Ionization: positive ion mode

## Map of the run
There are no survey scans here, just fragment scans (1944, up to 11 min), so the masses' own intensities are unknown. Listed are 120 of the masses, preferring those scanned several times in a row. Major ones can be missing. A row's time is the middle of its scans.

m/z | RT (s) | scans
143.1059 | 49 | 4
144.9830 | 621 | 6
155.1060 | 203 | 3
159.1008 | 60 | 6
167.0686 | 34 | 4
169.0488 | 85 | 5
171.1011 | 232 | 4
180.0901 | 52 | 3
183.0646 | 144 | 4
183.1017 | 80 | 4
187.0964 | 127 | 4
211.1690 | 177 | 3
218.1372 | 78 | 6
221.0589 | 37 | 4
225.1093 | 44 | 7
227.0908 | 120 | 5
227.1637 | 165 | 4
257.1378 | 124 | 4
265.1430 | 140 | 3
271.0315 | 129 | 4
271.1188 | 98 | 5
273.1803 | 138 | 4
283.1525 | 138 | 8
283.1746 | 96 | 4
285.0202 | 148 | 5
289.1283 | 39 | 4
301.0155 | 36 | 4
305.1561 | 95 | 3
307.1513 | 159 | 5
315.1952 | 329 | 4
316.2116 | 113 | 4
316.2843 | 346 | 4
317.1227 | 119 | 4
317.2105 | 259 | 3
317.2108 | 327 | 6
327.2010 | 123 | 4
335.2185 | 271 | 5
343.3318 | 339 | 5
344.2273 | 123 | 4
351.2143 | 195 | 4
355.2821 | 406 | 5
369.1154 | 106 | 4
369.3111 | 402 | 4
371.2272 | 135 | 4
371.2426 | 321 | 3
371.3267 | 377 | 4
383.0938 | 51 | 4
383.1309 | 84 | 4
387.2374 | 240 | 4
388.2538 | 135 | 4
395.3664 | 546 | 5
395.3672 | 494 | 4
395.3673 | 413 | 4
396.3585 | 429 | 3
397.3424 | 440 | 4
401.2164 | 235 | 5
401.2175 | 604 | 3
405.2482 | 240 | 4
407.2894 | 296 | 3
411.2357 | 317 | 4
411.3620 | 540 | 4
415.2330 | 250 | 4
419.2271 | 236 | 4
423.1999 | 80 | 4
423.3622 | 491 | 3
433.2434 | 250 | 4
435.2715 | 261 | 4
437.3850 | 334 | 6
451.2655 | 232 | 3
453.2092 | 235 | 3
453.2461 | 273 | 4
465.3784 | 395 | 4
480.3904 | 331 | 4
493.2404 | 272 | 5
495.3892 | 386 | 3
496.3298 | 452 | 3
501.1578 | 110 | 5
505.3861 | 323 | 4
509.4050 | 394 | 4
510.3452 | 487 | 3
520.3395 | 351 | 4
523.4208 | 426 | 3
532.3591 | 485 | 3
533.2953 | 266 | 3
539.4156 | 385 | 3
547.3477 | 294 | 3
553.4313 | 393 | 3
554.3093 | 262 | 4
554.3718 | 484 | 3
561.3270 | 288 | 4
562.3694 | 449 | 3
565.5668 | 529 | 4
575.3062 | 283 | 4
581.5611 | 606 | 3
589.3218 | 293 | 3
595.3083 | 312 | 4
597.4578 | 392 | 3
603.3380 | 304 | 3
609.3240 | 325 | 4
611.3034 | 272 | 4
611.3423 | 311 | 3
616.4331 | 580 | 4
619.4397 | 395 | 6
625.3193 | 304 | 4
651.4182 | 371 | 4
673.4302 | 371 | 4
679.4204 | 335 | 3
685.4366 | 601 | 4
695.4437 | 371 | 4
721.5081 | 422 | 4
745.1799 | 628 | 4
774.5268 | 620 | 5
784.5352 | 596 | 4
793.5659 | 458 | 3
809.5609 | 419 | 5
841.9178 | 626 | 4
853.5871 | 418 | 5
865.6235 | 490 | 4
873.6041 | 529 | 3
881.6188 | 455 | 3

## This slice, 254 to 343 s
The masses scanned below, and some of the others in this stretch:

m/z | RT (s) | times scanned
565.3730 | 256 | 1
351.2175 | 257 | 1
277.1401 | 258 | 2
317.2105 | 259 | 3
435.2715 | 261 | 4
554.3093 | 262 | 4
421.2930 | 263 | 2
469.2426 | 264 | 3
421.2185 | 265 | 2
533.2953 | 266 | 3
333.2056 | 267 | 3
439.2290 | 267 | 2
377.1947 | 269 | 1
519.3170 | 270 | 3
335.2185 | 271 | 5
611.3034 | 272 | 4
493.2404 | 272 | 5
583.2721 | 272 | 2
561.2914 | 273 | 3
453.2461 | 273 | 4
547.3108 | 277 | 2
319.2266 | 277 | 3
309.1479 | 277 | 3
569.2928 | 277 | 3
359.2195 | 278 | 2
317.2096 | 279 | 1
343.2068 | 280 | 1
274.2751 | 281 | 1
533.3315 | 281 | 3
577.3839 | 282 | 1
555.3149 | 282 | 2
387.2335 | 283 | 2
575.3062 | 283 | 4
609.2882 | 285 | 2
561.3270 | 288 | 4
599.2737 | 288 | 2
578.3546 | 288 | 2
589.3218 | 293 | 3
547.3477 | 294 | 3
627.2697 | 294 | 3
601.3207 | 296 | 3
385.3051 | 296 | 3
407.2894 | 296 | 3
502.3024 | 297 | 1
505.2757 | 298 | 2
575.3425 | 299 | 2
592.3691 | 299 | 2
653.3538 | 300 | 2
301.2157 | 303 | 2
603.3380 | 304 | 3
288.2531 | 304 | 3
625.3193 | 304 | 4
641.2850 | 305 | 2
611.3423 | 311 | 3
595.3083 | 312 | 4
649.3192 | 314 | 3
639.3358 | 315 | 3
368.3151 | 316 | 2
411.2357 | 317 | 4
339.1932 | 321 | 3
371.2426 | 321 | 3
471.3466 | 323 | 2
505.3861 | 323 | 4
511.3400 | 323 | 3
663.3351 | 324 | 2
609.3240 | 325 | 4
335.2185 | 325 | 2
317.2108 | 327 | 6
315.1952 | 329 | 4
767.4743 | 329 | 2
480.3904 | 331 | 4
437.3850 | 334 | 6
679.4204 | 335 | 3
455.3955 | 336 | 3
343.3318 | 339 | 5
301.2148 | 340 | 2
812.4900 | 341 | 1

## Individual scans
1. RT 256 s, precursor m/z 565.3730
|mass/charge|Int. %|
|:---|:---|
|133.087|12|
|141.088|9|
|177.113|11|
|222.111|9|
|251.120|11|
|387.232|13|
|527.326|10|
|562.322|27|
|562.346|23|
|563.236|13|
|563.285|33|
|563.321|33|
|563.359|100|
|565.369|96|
Ion formula probably C32H53O8+.

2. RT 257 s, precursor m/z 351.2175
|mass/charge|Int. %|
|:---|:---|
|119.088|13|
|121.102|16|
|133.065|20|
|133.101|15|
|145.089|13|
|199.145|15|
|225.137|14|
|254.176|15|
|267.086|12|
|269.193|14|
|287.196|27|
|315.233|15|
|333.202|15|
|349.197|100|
Fragments with one fitting formula: 133.101 C10H13+. Formula: undetermined. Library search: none.

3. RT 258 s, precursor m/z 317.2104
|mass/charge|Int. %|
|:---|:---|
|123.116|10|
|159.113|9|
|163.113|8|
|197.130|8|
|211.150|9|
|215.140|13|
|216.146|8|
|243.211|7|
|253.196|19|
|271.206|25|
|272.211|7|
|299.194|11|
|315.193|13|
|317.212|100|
Ion C20H29O3+, likely [M+H]+ of C20H28O3; structure open.

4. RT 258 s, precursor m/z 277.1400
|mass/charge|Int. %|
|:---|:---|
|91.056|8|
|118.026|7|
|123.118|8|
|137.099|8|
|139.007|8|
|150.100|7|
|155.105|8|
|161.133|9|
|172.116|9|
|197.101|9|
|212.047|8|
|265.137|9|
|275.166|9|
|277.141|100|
Ion formula probably C14H22NaO4+. Another ion of the same compound would help confirm this.

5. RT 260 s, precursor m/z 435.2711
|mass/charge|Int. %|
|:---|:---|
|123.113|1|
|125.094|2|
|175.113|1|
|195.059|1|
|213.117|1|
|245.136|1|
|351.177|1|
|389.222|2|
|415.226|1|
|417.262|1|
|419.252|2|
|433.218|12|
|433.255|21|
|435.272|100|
Ion formula probably C23H40NaO6+.

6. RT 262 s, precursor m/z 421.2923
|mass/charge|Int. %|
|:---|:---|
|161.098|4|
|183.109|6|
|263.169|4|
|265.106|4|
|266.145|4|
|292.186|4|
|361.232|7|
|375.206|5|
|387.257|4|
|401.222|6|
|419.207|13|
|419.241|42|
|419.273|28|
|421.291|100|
Formula: undetermined. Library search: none.

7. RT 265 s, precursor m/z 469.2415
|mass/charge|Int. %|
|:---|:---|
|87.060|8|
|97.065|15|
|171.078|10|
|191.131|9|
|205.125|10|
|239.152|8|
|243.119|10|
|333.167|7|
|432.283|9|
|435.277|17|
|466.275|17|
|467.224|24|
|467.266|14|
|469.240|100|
Ion formula probably C23H34N4NaO5+. Another ion of the same compound would help confirm this.

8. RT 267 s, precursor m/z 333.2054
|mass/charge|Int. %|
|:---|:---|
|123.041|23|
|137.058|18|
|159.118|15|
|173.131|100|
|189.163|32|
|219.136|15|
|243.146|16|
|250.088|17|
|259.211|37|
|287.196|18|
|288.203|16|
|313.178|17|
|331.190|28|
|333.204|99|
Ion C20H29O4+, likely [M+H]+ of C20H28O4; structure open.

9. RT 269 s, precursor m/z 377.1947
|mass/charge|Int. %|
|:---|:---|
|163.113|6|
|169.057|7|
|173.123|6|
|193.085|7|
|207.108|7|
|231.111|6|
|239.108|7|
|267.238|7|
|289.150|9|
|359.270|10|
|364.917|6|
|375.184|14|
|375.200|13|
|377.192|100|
Ion formula probably C19H30NaO6+. Another ion of the same compound would help confirm this.

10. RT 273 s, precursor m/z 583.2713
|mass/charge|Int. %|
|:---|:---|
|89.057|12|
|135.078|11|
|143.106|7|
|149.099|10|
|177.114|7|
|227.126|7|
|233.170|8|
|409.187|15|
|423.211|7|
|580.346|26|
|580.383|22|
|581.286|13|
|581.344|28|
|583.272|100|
Fragments with one fitting formula: 143.106 C8H15O2+. Formula: undetermined. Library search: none.

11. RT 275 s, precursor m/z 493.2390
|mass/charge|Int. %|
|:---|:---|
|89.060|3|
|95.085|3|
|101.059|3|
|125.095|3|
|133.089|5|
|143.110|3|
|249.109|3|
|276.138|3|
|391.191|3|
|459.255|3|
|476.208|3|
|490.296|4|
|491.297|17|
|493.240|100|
Ion formula probably C24H38NaO9+. Another ion of the same compound would help confirm this.

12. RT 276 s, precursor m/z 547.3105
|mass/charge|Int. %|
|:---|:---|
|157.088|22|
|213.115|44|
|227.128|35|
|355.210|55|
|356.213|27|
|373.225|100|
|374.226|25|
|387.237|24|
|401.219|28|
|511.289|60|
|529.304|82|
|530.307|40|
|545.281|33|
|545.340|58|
Formula: undetermined. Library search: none.

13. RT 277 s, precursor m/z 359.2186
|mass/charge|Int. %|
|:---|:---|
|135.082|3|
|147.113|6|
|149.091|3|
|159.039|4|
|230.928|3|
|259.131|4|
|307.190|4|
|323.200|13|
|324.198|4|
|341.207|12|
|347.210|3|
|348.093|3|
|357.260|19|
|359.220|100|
Ion C20H32NaO4+, likely [M+Na]+ of C20H32O4; structure open.

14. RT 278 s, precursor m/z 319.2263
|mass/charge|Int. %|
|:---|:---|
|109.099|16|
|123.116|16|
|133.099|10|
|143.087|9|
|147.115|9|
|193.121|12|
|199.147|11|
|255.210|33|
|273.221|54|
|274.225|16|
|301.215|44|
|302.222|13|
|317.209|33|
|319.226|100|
Ion C20H31O3+, likely [M+H]+ of C20H30O3; structure open.
Possible structures for C20H30O3 [M+H]+ (probability): 0.18 Steviol, C=C1CC23CCC4C(C)(C(=O)O)CCCC4(C)C2CCC1(O)C3; 0.04 12-Hydroxyabietic acid, CC(C)C1=CC2=CCC3C(C)(C(=O)O)CCCC3(C)C2CC1O; 0.04 C=CC1(C)C=C2CCC3C(C)(C(=O)O)CCCC3(C)C2CC1O; 0.74 not listed
Peak assignments: 123.116 C9H15+; 193.121 C12H17O2+; 199.147 C15H19+; 255.210 C19H27+; 273.221 C19H29O+; 301.215 C20H29O2+; 319.226 precursor

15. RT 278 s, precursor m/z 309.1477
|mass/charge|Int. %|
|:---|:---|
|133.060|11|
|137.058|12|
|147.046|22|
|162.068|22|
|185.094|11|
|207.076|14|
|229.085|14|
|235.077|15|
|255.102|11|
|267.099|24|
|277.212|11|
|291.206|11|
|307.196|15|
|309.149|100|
Ion formula probably C20H21O3+.

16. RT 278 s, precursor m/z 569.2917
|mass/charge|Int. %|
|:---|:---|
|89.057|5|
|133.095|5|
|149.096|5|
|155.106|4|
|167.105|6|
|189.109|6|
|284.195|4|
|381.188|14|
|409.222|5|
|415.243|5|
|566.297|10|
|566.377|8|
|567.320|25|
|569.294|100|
Fragments with one fitting formula: 155.106 C9H15O2+, 149.096 C10H13O+. Formula: undetermined. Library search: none.

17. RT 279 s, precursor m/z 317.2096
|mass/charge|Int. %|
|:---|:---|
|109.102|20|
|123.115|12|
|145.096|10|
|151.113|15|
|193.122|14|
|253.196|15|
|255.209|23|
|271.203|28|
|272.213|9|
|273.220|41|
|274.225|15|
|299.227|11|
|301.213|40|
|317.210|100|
Composition C20H29O3+; not identified further. This scan alone may not settle the call.

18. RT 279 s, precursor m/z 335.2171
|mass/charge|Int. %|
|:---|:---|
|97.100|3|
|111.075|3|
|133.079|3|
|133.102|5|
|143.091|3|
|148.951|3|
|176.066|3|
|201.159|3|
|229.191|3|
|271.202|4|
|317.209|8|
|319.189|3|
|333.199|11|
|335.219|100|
Fragments with one fitting formula: 97.100 C7H13+. Formula: undetermined. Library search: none.

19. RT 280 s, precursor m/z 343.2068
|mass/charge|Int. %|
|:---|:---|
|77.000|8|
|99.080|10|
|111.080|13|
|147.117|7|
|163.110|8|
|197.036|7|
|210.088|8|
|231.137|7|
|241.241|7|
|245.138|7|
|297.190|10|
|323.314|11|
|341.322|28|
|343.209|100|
Fragments with one fitting formula: 111.080 C7H11O+, 99.080 C6H11O+. Formula: undetermined. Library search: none.

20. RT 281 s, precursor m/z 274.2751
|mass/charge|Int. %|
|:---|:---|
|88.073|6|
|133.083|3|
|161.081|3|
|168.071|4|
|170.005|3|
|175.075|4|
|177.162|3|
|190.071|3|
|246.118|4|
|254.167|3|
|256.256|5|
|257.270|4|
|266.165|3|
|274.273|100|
Formula: undetermined. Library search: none.

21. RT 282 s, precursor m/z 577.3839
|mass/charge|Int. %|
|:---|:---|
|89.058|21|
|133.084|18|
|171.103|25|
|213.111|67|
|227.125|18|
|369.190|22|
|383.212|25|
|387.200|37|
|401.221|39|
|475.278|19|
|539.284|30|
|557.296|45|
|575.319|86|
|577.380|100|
Formula: undetermined. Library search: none.

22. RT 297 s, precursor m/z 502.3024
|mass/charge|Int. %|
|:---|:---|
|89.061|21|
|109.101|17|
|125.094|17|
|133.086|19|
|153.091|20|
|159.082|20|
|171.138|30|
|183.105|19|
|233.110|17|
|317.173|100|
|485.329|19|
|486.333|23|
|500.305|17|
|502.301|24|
Fragments with one fitting formula: 133.086 C6H13O3+, 109.101 C8H13+. Commonly read as 133.086 (polyethylene glycol unit), though other structures fit. Formula: undetermined. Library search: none.

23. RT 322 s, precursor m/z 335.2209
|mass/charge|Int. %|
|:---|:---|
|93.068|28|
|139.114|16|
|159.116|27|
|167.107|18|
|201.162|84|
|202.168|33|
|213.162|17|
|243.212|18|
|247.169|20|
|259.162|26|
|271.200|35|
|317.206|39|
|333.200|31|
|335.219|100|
Composition C20H31O4+; not identified further.

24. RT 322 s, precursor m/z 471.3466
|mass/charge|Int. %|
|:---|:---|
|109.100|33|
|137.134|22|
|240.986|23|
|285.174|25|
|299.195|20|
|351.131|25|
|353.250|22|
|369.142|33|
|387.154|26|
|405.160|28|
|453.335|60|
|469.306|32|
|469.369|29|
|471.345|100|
Composition C30H47O4+; not identified further. Some main peaks are unassigned, so the spectrum may be mixed.

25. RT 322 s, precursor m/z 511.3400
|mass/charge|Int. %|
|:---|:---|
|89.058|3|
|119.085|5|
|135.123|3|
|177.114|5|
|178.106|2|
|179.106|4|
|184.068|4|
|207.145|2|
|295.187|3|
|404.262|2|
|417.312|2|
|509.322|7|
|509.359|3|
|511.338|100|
Ion formula probably C30H48NaO5+. This scan alone may not settle the call.

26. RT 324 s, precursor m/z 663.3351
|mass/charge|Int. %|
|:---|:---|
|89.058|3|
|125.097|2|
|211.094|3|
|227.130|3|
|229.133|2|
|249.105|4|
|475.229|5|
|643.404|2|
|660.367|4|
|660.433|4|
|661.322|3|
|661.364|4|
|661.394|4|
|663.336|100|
Ion formula probably C33H52NaO12+. This scan alone may not settle the call.

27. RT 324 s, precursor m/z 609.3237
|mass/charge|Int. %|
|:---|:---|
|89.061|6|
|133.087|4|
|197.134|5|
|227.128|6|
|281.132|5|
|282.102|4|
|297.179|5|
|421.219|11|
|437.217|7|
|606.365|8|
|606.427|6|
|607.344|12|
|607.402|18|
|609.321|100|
Ion formula probably C30H50NaO11+. Another ion of the same compound would help confirm this.

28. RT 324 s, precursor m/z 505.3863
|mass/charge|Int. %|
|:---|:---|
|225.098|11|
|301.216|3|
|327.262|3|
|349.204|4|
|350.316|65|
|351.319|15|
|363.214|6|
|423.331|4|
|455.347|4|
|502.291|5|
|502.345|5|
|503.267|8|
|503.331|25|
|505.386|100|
Ion formula probably C31H53O5+. This scan alone may not settle the call.

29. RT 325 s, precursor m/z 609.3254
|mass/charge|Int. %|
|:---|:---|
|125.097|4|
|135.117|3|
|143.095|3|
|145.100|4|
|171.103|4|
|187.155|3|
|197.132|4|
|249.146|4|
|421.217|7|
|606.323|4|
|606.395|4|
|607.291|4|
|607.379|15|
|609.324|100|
Ion formula probably C30H50NaO11+. Another ion of the same compound would help confirm this.

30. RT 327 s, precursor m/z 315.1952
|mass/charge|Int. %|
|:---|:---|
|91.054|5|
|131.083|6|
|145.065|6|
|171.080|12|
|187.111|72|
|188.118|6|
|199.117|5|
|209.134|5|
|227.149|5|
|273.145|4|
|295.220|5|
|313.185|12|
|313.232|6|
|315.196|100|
Tentatively CC(C)c1ccc2c(c1)C(=O)CC1C(C)(C(=O)O)CCCC21C (C20H26O3, [M+H]+).
Possible structures for C20H26O3 [M+H]+ (probability): 0.52 CC(C)c1ccc2c(c1)C(=O)CC1C(C)(C(=O)O)CCCC21C; 0.48 not listed
Peak assignments: 91.054 C7H7+; 145.065 C10H9O+; 171.080 C12H11O+; 187.111 C13H15O+; 315.196 precursor

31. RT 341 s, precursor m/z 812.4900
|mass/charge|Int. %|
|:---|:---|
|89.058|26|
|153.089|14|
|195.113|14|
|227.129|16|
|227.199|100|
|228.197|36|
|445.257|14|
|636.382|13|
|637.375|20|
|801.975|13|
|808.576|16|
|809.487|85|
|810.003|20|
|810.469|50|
Formula: undetermined. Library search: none.

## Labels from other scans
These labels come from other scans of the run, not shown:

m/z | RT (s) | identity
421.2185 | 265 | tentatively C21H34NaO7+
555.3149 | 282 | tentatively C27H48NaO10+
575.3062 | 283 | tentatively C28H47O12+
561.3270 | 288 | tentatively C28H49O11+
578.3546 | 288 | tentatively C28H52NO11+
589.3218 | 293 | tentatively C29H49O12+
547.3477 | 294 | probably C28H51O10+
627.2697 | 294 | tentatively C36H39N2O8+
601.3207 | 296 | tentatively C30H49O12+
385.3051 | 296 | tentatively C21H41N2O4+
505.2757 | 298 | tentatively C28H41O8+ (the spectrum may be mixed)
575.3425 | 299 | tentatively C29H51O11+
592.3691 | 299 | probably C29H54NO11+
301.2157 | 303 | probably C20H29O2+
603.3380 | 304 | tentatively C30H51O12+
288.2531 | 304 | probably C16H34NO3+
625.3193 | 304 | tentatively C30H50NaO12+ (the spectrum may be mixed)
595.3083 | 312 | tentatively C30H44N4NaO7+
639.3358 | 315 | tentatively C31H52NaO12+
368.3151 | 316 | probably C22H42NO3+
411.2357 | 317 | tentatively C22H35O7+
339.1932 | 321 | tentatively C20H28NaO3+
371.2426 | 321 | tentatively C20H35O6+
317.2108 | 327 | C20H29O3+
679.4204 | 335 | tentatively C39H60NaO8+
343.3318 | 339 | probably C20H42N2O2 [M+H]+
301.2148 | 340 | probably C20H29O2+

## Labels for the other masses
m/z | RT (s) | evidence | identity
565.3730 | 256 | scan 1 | tentatively C32H53O8+
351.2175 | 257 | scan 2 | no label
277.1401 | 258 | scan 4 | tentatively C14H22NaO4+
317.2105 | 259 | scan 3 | probably C20H28O3 [M+H]+
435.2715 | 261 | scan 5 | tentatively C23H40NaO6+
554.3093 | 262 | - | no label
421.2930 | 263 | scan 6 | no label
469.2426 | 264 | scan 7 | tentatively C23H34N4NaO5+
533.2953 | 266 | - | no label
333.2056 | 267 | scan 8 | probably C20H28O4 [M+H]+
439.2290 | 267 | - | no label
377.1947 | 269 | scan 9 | tentatively C19H30NaO6+
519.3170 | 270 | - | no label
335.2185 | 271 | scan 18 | no label
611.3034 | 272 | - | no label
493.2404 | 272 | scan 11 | tentatively C24H38NaO9+
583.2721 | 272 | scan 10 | no label
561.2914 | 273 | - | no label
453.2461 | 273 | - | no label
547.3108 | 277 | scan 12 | no label
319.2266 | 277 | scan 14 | probably C20H30O3 [M+H]+
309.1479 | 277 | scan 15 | tentatively C20H21O3+
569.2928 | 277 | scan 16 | no label
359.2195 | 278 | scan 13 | probably C20H32O4 [M+Na]+
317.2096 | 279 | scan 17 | probably C20H29O3+
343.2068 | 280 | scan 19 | no label
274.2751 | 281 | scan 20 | no label
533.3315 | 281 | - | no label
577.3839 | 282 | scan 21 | no label
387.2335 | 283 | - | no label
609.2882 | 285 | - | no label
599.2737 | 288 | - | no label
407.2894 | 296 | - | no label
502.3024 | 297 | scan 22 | no label
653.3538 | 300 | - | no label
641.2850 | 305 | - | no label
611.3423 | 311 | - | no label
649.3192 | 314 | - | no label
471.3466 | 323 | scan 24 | probably C30H47O4+ (the spectrum may be mixed)
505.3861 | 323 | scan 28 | tentatively C31H53O5+
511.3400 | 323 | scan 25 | tentatively C30H48NaO5+
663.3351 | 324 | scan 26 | tentatively C33H52NaO12+
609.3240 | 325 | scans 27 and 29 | tentatively C30H50NaO11+
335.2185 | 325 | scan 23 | probably C20H31O4+
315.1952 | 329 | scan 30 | tentatively CC(C)c1ccc2c(c1)C(=O)CC1C(C)(C(=O)O)CCCC21C, C20H26O3 [M+H]+
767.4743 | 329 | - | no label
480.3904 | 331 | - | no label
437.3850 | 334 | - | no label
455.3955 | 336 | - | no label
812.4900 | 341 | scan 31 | no label